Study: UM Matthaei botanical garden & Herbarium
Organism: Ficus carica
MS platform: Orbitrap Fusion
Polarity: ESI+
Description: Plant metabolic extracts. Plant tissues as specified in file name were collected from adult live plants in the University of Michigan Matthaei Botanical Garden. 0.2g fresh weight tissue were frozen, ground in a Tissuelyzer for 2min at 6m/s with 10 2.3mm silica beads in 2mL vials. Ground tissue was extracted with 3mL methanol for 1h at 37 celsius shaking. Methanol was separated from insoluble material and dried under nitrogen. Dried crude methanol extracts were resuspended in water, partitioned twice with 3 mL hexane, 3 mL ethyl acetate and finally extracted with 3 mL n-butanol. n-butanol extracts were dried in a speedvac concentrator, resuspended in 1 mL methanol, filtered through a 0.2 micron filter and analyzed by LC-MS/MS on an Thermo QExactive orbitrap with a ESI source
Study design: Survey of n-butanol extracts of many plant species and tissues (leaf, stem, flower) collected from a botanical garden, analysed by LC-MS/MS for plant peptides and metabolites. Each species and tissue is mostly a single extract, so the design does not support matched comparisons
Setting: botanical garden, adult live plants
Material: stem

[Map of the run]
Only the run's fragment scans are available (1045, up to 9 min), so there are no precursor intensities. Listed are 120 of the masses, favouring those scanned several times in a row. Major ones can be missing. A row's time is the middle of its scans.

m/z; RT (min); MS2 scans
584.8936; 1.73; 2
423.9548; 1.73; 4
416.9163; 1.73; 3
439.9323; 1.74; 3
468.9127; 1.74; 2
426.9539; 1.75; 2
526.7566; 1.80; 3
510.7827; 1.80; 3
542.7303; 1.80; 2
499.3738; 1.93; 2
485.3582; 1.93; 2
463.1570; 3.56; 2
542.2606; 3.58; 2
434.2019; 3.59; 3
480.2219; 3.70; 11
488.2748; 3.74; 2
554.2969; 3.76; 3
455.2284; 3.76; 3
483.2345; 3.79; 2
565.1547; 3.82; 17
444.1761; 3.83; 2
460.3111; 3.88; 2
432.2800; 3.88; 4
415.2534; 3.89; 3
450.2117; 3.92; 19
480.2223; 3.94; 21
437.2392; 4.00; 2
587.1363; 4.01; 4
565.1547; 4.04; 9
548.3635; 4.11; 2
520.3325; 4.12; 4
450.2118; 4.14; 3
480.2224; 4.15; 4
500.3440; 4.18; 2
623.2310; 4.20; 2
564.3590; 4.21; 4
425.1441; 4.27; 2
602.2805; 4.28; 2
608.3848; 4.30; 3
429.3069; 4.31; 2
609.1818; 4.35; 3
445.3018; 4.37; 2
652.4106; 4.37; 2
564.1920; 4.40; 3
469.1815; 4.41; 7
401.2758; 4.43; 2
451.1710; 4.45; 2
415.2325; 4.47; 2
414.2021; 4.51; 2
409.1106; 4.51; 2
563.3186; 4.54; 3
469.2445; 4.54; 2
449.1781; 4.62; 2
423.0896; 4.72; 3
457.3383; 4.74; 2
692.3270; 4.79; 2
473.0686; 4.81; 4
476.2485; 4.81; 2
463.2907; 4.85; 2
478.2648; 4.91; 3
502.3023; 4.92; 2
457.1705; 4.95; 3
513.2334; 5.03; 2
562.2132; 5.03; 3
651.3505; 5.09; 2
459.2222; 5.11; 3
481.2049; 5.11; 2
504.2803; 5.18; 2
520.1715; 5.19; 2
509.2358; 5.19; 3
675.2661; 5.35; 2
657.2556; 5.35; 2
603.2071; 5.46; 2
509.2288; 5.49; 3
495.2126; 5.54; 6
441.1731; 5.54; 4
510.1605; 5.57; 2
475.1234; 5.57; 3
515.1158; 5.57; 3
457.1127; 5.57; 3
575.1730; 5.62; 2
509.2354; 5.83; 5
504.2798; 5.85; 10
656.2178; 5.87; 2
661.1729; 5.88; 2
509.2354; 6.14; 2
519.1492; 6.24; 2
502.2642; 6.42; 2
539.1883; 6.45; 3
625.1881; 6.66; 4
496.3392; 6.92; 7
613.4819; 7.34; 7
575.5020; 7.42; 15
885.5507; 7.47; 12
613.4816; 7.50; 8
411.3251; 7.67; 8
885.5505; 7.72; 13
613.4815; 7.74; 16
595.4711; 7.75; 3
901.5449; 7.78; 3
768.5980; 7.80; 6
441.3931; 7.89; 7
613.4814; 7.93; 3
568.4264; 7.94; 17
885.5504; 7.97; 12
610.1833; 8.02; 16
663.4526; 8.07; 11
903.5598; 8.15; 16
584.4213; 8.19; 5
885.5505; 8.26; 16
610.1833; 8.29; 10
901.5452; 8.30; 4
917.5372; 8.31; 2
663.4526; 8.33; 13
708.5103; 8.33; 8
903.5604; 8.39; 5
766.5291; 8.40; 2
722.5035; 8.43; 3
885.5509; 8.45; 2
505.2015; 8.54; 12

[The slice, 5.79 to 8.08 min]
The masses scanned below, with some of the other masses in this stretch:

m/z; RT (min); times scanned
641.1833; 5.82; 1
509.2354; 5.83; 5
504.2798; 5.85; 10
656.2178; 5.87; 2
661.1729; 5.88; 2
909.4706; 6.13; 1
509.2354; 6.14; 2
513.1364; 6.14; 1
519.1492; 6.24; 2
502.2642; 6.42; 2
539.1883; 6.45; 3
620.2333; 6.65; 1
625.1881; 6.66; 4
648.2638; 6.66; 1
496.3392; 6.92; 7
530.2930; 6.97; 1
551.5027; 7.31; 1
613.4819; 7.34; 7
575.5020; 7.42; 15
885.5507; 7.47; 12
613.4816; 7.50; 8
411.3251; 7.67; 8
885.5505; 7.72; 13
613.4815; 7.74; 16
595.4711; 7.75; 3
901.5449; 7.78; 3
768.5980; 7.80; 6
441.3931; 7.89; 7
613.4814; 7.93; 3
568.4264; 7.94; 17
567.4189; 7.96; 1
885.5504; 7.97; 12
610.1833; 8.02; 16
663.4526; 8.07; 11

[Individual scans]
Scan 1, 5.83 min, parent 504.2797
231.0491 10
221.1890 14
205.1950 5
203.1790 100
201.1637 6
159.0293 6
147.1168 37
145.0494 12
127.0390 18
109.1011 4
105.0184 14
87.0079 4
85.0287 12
Likely formula C24H38O10 ([M+NH4]+, ion C24H42NO10+).

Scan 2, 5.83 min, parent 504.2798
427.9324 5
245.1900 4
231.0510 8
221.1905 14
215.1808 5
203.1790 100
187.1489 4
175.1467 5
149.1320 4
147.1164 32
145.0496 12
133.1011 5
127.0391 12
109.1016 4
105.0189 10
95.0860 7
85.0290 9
Likely formula C24H38O10 ([M+NH4]+, ion C24H42NO10+). Likely class: Prenol lipids.

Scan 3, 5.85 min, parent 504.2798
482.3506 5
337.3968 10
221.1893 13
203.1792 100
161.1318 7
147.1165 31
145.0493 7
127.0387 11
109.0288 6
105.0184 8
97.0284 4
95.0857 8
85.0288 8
Fragments: 221.1893 C15H25O+, 203.1792 C15H23+, 147.1165 C11H15+, 127.0387 C6H7O3+. Likely formula C24H38O10 ([M+NH4]+, ion C24H42NO10+). Likely class: Prenol lipids.

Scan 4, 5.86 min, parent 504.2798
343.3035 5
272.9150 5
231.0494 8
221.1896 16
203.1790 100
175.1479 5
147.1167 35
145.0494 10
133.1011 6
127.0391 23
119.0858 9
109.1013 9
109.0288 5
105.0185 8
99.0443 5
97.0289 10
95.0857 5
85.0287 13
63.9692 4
Peaks explained: 221.1896 C15H25O+, 203.1790 C15H23+, 147.1167 C11H15+, 145.0494 C6H9O4+, 127.0391 C6H7O3+, 85.0287 C4H5O2+. Likely formula C24H38O10 ([M+NH4]+, ion C24H42NO10+). Likely class: Prenol lipids.

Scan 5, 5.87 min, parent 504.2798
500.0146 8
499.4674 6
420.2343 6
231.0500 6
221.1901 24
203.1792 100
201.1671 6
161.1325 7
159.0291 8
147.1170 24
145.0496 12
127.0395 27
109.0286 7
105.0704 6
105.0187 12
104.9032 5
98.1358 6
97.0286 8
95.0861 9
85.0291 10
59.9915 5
Likely formula C24H38O10 ([M+NH4]+, ion C24H42NO10+). Likely class: Prenol lipids.

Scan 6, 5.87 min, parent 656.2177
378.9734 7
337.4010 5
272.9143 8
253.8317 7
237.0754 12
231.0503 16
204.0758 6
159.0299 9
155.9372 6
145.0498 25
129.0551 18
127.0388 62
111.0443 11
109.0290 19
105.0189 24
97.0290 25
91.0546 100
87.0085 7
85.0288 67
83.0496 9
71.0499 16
Likely formula C29H34O16 ([M+NH4]+, ion C29H38NO16+).

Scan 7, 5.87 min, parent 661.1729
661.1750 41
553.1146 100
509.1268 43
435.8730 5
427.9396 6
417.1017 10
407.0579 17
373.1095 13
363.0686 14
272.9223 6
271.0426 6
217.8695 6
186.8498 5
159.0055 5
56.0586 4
Comes out with scan 6, and together they fit one molecule, C29H34O16, as [M+NH4]+ there and [M+Na]+ here. That would make the ion C29H34NaO16+.

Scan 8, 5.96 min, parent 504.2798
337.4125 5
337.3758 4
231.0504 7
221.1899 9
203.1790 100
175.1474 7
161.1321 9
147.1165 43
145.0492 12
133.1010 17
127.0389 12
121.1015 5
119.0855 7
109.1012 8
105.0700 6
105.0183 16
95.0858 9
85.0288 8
Likely formula C24H38O10 ([M+NH4]+, ion C24H42NO10+). Likely class: Prenol lipids.

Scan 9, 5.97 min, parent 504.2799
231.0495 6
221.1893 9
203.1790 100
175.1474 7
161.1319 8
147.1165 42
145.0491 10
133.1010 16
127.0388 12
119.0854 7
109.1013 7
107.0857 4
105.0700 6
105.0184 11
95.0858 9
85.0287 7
Assigned ions: 203.1790 C15H23+, 147.1165 C11H15+, 145.0491 C6H9O4+, 133.1010 C10H13+, 127.0388 C6H7O3+, 105.0184 C3H5O4+. Likely formula C24H38O10 ([M+NH4]+, ion C24H42NO10+). Likely class: Prenol lipids.

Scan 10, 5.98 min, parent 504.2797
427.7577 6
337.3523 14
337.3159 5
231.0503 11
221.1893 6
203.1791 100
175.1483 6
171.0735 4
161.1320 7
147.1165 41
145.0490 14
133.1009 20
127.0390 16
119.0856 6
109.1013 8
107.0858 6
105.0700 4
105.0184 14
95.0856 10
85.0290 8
Likely formula C24H38O10 ([M+NH4]+, ion C24H42NO10+).

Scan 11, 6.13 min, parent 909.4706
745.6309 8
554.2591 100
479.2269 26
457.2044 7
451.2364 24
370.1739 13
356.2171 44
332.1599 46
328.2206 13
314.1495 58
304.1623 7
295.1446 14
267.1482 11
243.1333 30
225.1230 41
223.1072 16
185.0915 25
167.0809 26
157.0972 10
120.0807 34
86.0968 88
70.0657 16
Fragments with one fitting formula: 157.0972 C7H13N2O2+, 120.0807 C8H10N+, 86.0968 C5H12N+, 70.0657 C4H8N+.

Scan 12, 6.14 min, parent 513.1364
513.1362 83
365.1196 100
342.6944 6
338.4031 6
Best ion formula, uncertain: C24H26NaO11+. Likely class: Carboxylic acids and derivatives.

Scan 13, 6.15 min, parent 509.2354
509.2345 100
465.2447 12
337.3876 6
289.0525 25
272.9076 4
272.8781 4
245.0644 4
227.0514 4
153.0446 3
Best ion formula, uncertain: C24H38NaO10+.

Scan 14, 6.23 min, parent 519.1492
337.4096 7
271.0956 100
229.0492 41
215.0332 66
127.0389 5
Fragments: 271.0956 C16H15O4+, 229.0492 C13H9O4+, 215.0332 C12H7O4+, 127.0389 C6H7O3+. Likely formula C25H26O12 ([M+H]+, ion C25H27O12+). Likely class: Coumarins and derivatives.

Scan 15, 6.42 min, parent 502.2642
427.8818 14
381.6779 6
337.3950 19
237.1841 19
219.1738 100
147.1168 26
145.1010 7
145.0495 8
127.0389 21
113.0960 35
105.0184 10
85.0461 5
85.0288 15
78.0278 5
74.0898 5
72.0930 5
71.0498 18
Fragments: 219.1738 C15H23O+, 147.1168 C11H15+, 127.0389 C6H7O3+, 113.0960 C7H13O+. Likely formula C24H36O10 ([M+NH4]+, ion C24H40NO10+).

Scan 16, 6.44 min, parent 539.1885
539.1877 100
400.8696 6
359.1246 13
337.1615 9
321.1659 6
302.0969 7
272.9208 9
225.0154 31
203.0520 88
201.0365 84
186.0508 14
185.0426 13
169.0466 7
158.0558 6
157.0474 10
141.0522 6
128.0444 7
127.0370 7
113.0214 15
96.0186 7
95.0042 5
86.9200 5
Losses from the precursor: C6H12O6 to 359.1246. Fragments with one fitting formula: 96.0186 C3H2N3O+.

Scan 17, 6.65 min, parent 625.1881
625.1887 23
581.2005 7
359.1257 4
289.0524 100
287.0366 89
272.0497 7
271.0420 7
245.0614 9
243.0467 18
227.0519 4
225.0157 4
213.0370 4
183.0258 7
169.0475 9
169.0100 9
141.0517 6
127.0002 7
Formula candidates: C30H34NaO13+, score 0.35.

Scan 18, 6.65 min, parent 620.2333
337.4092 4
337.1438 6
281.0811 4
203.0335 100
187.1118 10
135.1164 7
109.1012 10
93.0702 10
Formula candidates: C30H38NO13+, score 0.76. Top candidate: [M+NH4]+ of C30H34O13. Under C30H38NO13+: peaks explained: 203.0335 C11H7O4+, 187.1118 C13H15O+, 109.1012 C8H13+, 93.0702 C7H9+.

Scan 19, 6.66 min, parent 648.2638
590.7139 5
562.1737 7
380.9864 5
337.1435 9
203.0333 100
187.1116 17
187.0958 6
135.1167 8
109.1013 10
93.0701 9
Formula candidates: C32H42NO13+, score 0.34. Fragments with one fitting formula: 135.1167 C10H15+, 109.1013 C8H13+, 93.0701 C7H9+.

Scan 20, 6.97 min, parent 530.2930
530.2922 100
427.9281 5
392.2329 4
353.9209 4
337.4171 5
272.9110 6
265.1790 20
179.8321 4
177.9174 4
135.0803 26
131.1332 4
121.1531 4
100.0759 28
Fragments with one fitting formula: 135.0803 C9H11O+, 100.0759 C5H10NO+.

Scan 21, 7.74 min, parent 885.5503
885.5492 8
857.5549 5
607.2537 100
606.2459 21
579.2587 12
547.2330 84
Fragment formulas: 607.2537 C35H35N4O6+, 579.2587 C34H35N4O5+, 547.2330 C33H31N4O4+. Tentatively Pheophytin-b, C=Cc1c(C)c2cc3nc(c4c5[nH]c(cc6nc(cc1[nH]2)C(C=O)=C6CC)c(C)c5C(=O)C4C(=O)OC)C(CCC(=O)OCC=C(C)CCCC(C)CCCC(C)CCCC(C)C)C3C or a related isomer (C55H72N4O6, [M+H]+). Likely class: Tetrapyrroles and derivatives.

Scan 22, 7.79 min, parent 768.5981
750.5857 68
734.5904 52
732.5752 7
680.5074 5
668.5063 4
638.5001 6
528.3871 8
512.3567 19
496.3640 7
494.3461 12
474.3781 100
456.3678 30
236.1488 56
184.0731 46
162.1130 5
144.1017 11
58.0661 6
Losses from the precursor: H2O to 750.5857. Fragments with one fitting formula: 162.1130 C7H16NO3+, 144.1017 C7H14NO2+.

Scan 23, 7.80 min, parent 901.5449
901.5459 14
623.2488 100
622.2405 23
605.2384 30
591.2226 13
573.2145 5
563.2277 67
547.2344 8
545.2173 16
Best ion formula, uncertain: C55H73N4O7+.
Candidates for C55H72N4O7 [M+H]+, with the chance of each: C=CC1=C(C)C2=NC1=CC1=NC(=C(CC)C1=CO)C=c1[nH]c3c(c1C)C(=O)C(O)(C(=O)OC)C=3C1=NC(=C2)C(C)C1CCC(=O)OCC=C(C)CCCC(C)CCCC(C)CCCC(C)C (50%); other (50%)

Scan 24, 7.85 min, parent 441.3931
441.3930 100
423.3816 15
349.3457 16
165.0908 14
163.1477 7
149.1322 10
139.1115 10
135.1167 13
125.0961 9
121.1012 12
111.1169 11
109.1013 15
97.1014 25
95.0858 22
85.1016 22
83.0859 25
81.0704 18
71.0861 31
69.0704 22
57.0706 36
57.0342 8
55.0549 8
Assigned ions: 97.1014 C7H13+, 83.0859 C6H11+, 71.0861 C5H11+, 57.0706 C4H9+. Tentatively the lipid MG 24:1 (C27H52O4, [M+H]+).

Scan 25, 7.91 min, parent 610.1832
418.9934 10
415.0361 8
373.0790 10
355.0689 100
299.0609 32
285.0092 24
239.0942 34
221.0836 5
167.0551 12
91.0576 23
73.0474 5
Reads as siloxane background ion.

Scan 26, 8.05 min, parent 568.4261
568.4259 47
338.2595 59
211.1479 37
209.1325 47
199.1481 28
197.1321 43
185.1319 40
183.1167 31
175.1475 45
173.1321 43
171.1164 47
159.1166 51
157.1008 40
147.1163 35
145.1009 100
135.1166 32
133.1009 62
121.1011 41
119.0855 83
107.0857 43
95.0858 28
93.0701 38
Formula candidates: C38H54N3O+, score 0.28. Fragments with one fitting formula: 171.1164 C13H15+, 159.1166 C12H15+, 145.1009 C11H13+, 133.1009 C10H13+, 119.0855 C9H11+.

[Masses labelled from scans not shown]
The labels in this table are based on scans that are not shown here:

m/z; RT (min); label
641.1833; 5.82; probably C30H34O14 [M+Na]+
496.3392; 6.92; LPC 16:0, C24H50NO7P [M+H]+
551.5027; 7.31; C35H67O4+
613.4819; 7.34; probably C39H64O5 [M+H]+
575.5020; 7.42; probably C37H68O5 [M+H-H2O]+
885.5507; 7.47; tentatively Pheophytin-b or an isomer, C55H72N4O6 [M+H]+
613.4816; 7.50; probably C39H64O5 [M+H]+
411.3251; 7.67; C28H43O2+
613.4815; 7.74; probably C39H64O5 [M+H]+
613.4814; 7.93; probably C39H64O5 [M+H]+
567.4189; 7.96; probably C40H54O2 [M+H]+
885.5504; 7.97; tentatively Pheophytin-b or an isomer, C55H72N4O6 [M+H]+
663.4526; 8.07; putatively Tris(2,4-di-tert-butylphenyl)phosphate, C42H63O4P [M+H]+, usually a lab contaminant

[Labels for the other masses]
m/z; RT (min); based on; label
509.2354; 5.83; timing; probably [M+Na]+ of the molecule that gives 504.2798 (C24H38O10)
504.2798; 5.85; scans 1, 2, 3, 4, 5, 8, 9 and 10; probably C24H38O10 [M+NH4]+
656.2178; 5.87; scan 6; probably C29H34O16 [M+NH4]+
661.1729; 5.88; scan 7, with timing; probably [M+Na]+ of the molecule that gives 656.2178 (C29H34O16)
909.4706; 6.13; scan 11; unassigned
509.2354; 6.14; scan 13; tentatively C24H38NaO10+
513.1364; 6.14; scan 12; tentatively C24H26NaO11+
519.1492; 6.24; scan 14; probably C25H26O12 [M+H]+
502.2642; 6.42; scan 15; probably C24H36O10 [M+NH4]+
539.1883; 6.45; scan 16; unassigned
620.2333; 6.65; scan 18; unassigned
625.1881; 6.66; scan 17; unassigned
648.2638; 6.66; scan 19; unassigned
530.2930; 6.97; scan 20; unassigned
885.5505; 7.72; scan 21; tentatively Pheophytin-b or an isomer, C55H72N4O6 [M+H]+
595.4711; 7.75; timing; probably [M+H-H2O]+ of the molecule that gives 613.4815 (C39H64O5)
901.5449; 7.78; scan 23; tentatively C55H73N4O7+
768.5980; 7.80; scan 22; unassigned
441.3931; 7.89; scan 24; tentatively MG 24:1, C27H52O4 [M+H]+
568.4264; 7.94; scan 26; unassigned
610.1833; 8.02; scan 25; probably a siloxane background ion

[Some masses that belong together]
- At 5.85 min, 2 masses probably come from one molecule, C24H38O10: 504.2798 [M+NH4]+ and 509.2354 [M+Na]+.
- At 5.87 min, 2 masses probably come from one molecule, C29H34O16: 656.2178 [M+NH4]+ and 661.1729 [M+Na]+.
- At 7.74 min, 2 masses probably come from one molecule, C39H64O5: 613.4815 [M+H]+ and 595.4711 [M+H-H2O]+.